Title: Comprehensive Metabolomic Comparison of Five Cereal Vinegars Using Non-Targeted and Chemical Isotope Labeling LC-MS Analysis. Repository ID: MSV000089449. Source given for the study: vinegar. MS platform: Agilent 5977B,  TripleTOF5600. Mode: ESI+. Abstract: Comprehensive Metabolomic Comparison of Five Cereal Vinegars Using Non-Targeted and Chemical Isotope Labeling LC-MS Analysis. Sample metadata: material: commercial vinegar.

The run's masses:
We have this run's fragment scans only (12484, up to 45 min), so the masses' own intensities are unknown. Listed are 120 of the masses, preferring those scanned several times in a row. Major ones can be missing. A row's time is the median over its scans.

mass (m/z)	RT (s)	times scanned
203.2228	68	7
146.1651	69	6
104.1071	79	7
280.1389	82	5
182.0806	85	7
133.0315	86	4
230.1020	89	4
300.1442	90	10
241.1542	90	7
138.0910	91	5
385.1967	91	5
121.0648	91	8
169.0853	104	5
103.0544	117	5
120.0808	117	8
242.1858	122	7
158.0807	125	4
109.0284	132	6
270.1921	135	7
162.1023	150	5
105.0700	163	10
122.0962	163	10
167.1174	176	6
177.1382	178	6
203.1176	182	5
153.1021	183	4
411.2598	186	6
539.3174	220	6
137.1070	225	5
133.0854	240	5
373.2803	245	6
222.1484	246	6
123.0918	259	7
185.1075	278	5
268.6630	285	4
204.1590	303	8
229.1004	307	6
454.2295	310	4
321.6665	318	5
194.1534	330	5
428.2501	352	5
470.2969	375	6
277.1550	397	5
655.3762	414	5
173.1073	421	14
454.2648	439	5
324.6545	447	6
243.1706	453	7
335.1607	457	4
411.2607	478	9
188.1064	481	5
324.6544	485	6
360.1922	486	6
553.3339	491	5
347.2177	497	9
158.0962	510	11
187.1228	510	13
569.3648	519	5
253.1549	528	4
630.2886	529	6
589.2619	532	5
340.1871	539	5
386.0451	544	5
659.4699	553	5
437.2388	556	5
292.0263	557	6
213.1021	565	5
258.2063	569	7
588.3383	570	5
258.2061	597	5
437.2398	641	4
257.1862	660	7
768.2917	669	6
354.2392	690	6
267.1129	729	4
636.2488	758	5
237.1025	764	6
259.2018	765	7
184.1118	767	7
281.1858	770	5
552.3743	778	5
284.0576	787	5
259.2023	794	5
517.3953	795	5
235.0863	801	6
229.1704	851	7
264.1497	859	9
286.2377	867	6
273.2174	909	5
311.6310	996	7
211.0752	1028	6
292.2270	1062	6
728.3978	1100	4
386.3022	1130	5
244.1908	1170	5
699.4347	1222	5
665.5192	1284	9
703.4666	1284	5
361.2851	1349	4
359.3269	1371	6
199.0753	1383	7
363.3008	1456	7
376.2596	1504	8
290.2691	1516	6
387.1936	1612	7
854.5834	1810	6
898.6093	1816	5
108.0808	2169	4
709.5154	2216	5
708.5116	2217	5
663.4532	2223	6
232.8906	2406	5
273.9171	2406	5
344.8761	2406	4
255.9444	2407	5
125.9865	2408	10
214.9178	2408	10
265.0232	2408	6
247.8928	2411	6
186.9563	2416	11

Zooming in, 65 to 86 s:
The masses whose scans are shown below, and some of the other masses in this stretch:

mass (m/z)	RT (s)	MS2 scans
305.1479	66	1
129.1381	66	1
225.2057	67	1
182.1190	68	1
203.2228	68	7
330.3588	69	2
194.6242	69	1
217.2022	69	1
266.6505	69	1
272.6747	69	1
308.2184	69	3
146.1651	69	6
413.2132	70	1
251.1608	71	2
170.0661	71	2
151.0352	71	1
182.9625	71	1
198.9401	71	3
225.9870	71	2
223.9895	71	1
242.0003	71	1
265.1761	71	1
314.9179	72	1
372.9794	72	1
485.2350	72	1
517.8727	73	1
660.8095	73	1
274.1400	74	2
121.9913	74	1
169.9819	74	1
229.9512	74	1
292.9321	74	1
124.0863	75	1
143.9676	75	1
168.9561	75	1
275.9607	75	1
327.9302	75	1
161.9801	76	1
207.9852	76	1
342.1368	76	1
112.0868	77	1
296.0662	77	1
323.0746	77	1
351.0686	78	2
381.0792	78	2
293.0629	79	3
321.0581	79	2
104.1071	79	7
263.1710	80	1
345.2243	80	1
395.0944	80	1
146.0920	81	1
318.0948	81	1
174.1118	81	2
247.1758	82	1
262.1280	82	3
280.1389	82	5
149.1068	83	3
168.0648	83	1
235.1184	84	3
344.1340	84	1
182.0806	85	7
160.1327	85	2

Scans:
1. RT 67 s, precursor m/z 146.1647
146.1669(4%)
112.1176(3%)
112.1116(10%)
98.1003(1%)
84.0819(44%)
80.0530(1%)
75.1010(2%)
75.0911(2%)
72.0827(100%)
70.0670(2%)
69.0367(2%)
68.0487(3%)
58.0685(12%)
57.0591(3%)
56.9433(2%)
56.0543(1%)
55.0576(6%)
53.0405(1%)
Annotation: Composition C7H20N3+; not identified further. This scan alone may not settle the call. Much of the strong signal is not assigned to this ion.

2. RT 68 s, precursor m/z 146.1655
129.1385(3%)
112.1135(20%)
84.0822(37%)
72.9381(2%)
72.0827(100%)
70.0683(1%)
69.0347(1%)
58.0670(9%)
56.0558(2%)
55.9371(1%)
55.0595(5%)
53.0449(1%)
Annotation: Composition C7H20N3+; not identified further. This scan alone may not settle the call. Much of the strong signal is not assigned to this ion.

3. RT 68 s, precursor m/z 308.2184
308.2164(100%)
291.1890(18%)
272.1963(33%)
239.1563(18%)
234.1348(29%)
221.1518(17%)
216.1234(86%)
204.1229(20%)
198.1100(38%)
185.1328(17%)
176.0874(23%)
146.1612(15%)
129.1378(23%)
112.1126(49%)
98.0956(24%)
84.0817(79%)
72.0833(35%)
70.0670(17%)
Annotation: Losses from the precursor: 2 H2O to 272.1963. Ion C13H30N3O5+, likely [M+H]+ of C13H29N3O5; structure open. Confidence 0.88. Class: Organooxygen compounds. This scan alone may not settle the call.

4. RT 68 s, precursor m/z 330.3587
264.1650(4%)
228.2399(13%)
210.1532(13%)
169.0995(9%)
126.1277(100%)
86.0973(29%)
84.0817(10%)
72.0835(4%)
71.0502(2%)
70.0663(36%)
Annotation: Low-mass fragments fit 126.1277 C8H16N+, 86.0973 C5H12N+, 84.0817 C5H10N+, 70.0663 C4H8N+. Commonly read as 86.0973 (leucine or isoleucine immonium), 70.0663 (proline immonium), though other structures fit.

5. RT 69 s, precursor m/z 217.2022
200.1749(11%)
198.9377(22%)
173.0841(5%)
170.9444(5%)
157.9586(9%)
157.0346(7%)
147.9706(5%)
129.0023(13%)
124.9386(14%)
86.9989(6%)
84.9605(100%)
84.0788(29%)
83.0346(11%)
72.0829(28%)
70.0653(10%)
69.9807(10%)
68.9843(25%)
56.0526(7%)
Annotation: Losses from the precursor: NH3 to 200.1749. Low-mass fragments fit 70.0653 C4H8N+.

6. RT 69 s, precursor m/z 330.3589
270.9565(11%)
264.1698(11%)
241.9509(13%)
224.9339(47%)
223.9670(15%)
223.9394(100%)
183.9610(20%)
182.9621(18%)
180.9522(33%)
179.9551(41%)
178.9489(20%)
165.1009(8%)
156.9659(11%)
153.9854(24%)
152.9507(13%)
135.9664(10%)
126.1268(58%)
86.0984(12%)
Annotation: Low-mass fragments fit 126.1268 C8H16N+.

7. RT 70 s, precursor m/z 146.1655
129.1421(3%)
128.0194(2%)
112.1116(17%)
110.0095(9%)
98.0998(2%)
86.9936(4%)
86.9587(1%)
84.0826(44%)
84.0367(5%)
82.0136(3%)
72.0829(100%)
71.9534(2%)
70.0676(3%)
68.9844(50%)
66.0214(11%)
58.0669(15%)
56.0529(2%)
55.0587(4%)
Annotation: Composition C7H20N3+; not identified further. This scan alone may not settle the call. Much of the strong signal is not assigned to this ion.

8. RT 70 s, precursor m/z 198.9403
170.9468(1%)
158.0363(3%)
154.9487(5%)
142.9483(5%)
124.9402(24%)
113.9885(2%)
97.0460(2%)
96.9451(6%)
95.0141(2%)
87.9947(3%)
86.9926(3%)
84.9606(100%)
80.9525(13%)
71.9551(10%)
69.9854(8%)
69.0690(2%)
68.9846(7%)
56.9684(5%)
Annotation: Likely inorganic or metal-containing ion. Confidence 0.80.

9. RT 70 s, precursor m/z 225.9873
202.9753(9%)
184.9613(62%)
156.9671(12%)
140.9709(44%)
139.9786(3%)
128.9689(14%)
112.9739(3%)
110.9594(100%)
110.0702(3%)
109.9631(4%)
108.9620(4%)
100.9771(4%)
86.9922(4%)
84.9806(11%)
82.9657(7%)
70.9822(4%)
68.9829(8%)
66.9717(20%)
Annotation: Likely inorganic or metal-containing ion. Confidence 0.80.

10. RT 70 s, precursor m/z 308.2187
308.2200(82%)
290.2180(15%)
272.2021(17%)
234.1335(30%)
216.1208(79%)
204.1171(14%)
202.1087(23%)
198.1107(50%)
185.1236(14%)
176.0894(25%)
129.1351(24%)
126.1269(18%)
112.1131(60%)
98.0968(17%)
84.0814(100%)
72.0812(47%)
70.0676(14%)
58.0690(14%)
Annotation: Composition C13H30N3O5+; not identified further. This scan alone may not settle the call.

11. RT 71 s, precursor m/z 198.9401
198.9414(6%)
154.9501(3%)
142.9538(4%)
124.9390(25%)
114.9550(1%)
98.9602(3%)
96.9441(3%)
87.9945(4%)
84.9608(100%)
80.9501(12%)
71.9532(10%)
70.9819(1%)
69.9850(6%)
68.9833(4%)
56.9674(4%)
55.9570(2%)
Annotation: Likely inorganic or metal-containing ion. Confidence 0.80.

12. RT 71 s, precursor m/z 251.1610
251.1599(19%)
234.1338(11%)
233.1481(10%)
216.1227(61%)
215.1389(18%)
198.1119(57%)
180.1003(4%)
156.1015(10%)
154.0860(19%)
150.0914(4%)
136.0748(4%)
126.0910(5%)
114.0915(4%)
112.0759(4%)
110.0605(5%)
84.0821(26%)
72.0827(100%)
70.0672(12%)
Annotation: Losses from the precursor: NH3 to 234.1338, 2 H2O to 215.1389. Assigned product ions: 216.1227 C10H18NO4+, 198.1119 C10H16NO3+, 154.0860 C8H12NO2+. Ion C10H23N2O5+, likely [M+H]+ of C10H22N2O5; structure open. Confidence 0.96.
Candidates for C10H22N2O5 [M+H]+, with the chance of each:
- NCCCCNCC(=O)C(O)C(O)C(O)CO (in silico) 0.10
- NCCCCNCC1(O)OCC(O)C(O)C1O (in silico) 0.06
- NCCCCNC(C=O)C(O)C(O)C(O)CO (in silico) 0.04
- other 0.80

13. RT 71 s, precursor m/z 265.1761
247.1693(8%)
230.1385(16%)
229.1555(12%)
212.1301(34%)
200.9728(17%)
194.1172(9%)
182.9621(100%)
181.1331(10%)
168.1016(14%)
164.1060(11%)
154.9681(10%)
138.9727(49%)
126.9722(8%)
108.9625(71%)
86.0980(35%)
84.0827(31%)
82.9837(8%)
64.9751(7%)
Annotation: Losses from the precursor: H2O + NH3 to 230.1385, 2 H2O to 229.1555.

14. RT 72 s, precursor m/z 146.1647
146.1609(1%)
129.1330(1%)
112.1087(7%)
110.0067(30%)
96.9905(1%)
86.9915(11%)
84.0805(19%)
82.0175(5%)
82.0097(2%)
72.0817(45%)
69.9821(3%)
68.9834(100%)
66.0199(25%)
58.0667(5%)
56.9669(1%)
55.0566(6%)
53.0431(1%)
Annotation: Composition C7H20N3+; not identified further. Much of the strong signal is not assigned to this ion.

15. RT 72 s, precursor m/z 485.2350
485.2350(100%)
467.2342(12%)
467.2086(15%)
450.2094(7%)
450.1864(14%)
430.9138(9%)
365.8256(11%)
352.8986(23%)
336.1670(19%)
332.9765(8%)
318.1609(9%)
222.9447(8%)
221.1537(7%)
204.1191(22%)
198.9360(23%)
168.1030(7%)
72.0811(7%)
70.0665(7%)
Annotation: Low-mass fragments fit 72.0811 C4H10N+.

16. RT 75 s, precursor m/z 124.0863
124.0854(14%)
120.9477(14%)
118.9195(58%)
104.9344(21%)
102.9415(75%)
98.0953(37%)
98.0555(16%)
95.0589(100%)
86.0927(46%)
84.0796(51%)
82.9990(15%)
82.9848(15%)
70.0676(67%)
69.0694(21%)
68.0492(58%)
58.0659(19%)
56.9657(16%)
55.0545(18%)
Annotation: Fragments: 84.0796 C5H10N+, 69.0694 C5H9+, 68.0492 C4H6N+, 58.0659 C3H8N+. Tentative composition C6H10N3+. Much of the strong signal is not assigned to this ion.

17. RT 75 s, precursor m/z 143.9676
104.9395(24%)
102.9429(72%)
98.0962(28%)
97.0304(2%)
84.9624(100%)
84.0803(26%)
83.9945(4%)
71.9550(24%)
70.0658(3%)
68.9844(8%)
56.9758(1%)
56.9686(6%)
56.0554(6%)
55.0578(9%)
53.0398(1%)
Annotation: Unknown.

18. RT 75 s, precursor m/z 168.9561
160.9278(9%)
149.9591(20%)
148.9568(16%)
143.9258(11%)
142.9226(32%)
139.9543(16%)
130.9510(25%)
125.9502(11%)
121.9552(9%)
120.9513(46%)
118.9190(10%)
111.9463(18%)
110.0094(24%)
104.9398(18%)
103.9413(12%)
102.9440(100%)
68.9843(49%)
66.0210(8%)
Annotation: Losses from the precursor: HNCO to 125.9502, CH2O2 + H2O to 104.9398.

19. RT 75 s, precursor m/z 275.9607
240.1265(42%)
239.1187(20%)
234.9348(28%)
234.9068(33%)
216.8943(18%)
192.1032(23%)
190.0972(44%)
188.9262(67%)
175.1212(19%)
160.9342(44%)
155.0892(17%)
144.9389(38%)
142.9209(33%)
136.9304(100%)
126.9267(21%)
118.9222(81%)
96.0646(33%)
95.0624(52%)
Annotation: Not annotated.

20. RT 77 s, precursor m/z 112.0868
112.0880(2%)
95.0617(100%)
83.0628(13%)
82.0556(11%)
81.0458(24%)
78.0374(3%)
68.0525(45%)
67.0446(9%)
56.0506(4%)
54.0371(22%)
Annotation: Losses from the precursor: CH5N to 81.0458. Tentative composition C5H10N3+. This ion alone may not settle the call.

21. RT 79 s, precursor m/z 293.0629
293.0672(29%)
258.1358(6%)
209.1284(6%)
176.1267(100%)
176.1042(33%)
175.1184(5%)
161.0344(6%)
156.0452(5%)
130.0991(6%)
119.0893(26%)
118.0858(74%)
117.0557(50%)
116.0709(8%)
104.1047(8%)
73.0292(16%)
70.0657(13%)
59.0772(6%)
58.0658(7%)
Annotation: Low-mass fragments fit 118.0858 C5H12NO2+, 116.0709 C5H10NO2+, 73.0292 C3H5O2+, 70.0657 C4H8N+, 58.0658 C3H8N+.

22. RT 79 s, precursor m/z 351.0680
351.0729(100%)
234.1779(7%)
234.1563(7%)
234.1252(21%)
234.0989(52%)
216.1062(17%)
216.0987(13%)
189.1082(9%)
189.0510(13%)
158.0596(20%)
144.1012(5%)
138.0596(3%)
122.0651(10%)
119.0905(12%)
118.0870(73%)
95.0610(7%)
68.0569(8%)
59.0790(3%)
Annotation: Low-mass fragments fit 118.0870 C5H12NO2+, 95.0610 C5H7N2+.

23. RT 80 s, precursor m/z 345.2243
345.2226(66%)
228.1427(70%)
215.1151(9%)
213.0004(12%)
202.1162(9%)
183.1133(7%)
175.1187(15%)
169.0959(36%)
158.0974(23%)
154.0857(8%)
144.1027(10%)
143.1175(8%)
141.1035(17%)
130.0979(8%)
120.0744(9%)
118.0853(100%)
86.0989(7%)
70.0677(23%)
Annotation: Low-mass fragments fit 144.1027 C7H14NO2+, 118.0853 C5H12NO2+.

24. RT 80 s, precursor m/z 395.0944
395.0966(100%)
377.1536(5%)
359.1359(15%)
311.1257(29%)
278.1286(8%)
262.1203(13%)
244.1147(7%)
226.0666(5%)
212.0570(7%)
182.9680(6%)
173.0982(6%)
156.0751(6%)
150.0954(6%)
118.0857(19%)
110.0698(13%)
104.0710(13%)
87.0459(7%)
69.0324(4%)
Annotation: Low-mass fragments fit 118.0857 C5H12NO2+, 104.0710 C4H10NO2+.

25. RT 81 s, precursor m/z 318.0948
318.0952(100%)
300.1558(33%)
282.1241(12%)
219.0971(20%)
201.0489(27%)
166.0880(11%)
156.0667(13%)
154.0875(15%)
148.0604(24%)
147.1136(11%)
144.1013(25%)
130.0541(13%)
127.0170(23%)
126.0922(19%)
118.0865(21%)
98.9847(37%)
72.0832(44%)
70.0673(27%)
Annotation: Composition C11H21KNO7+; not identified further. This ion alone may not settle the call.

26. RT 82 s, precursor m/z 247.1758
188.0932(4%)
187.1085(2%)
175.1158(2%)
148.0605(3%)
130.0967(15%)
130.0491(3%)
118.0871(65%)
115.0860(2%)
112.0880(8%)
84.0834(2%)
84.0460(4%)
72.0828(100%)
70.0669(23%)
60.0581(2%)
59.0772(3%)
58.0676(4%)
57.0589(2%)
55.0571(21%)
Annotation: Low-mass fragments fit 130.0967 C5H12N3O+, 118.0871 C5H12NO2+.

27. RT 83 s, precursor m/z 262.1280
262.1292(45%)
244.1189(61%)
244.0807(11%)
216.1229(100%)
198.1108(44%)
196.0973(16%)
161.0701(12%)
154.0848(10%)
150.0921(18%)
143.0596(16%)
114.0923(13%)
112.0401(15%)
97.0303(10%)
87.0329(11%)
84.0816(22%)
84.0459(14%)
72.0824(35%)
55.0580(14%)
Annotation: Composition C11H20NO6+; not identified further. This ion alone may not settle the call. Confidence 0.95.

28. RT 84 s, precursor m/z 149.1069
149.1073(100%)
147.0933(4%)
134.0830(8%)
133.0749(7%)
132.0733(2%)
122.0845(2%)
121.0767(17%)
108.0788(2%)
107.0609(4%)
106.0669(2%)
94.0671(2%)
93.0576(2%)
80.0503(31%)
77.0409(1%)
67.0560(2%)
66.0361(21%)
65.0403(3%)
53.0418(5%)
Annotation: Ion C9H13N2+, likely [M+H]+ of C9H12N2; structure open. Confidence 0.98.

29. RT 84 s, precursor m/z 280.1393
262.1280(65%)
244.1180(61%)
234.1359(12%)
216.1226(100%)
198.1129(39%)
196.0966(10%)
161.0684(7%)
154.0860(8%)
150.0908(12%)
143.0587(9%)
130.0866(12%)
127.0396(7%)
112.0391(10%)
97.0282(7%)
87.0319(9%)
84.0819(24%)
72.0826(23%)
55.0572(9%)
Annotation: Assigned ions: 262.1280 C11H20NO6+, 244.1180 C11H18NO5+, 216.1226 C10H18NO4+, 198.1129 C10H16NO3+. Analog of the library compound (CC(C)(C)C(N)C(=O)OCC(=O)C(O)C(O)C(O)CO); mass difference -14.0157, -CH2. So [M+H]+ of C11H21NO7. Probably one CH2 fewer (demethylated form or lower homolog); the site is not known. The scaffold is a hypothesis.

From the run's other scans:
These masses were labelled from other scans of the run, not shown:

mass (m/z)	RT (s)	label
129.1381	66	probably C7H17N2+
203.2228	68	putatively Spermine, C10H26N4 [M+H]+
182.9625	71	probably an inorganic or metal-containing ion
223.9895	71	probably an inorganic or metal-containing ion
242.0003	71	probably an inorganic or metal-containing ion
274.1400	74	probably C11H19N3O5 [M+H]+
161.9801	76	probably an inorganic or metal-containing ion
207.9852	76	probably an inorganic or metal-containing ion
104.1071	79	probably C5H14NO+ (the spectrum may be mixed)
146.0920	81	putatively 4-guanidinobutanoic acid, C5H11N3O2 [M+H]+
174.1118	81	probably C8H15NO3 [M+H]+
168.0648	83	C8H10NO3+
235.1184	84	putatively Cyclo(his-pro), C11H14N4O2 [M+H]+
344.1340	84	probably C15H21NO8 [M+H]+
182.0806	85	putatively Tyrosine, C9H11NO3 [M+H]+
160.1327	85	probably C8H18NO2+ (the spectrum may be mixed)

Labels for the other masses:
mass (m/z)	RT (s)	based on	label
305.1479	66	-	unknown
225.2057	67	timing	probably [M+Na]+ of the molecule that gives 203.2228 (putatively Spermine)
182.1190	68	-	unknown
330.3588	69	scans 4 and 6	unknown
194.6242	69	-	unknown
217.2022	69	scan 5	unknown
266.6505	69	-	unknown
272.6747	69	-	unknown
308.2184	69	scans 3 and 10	probably C13H29N3O5 [M+H]+
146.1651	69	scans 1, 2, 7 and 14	probably C7H20N3+ (the spectrum may be mixed)
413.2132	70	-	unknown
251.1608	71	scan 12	probably C10H22N2O5 [M+H]+
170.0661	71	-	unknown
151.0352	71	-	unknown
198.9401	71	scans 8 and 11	probably an inorganic or metal-containing ion
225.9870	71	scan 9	probably an inorganic or metal-containing ion
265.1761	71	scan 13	unknown
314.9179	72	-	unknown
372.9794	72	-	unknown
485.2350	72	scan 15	unknown
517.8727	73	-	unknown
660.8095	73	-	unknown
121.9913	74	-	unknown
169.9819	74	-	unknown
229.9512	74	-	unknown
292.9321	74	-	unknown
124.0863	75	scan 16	tentatively C6H10N3+ (the spectrum may be mixed)
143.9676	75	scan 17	unknown
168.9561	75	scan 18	unknown
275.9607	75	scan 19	unknown
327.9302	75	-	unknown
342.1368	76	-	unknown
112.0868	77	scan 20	tentatively C5H10N3+
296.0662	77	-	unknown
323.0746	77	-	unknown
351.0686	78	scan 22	unknown
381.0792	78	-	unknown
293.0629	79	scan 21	unknown
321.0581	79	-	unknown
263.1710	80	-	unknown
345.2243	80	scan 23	unknown
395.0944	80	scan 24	unknown
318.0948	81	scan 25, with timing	probably [M+K]+ of the molecule that gives 280.1389 (C11H21NO7)
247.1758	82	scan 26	unknown
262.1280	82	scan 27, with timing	probably [M+H-H2O]+ of the molecule that gives 280.1389 (C11H21NO7)
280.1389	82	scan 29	probably C11H21NO7 [M+H]+
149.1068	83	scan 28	probably C9H12N2 [M+H]+

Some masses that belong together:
- At 68 s, 2 masses probably come from one molecule, putatively Spermine (C10H26N4): 203.2228 [M+H]+ and 225.2057 [M+Na]+.
- At 82 s, 3 masses probably come from one molecule, C11H21NO7: 280.1389 [M+H]+, 318.0948 [M+K]+ and 262.1280 [M+H-H2O]+.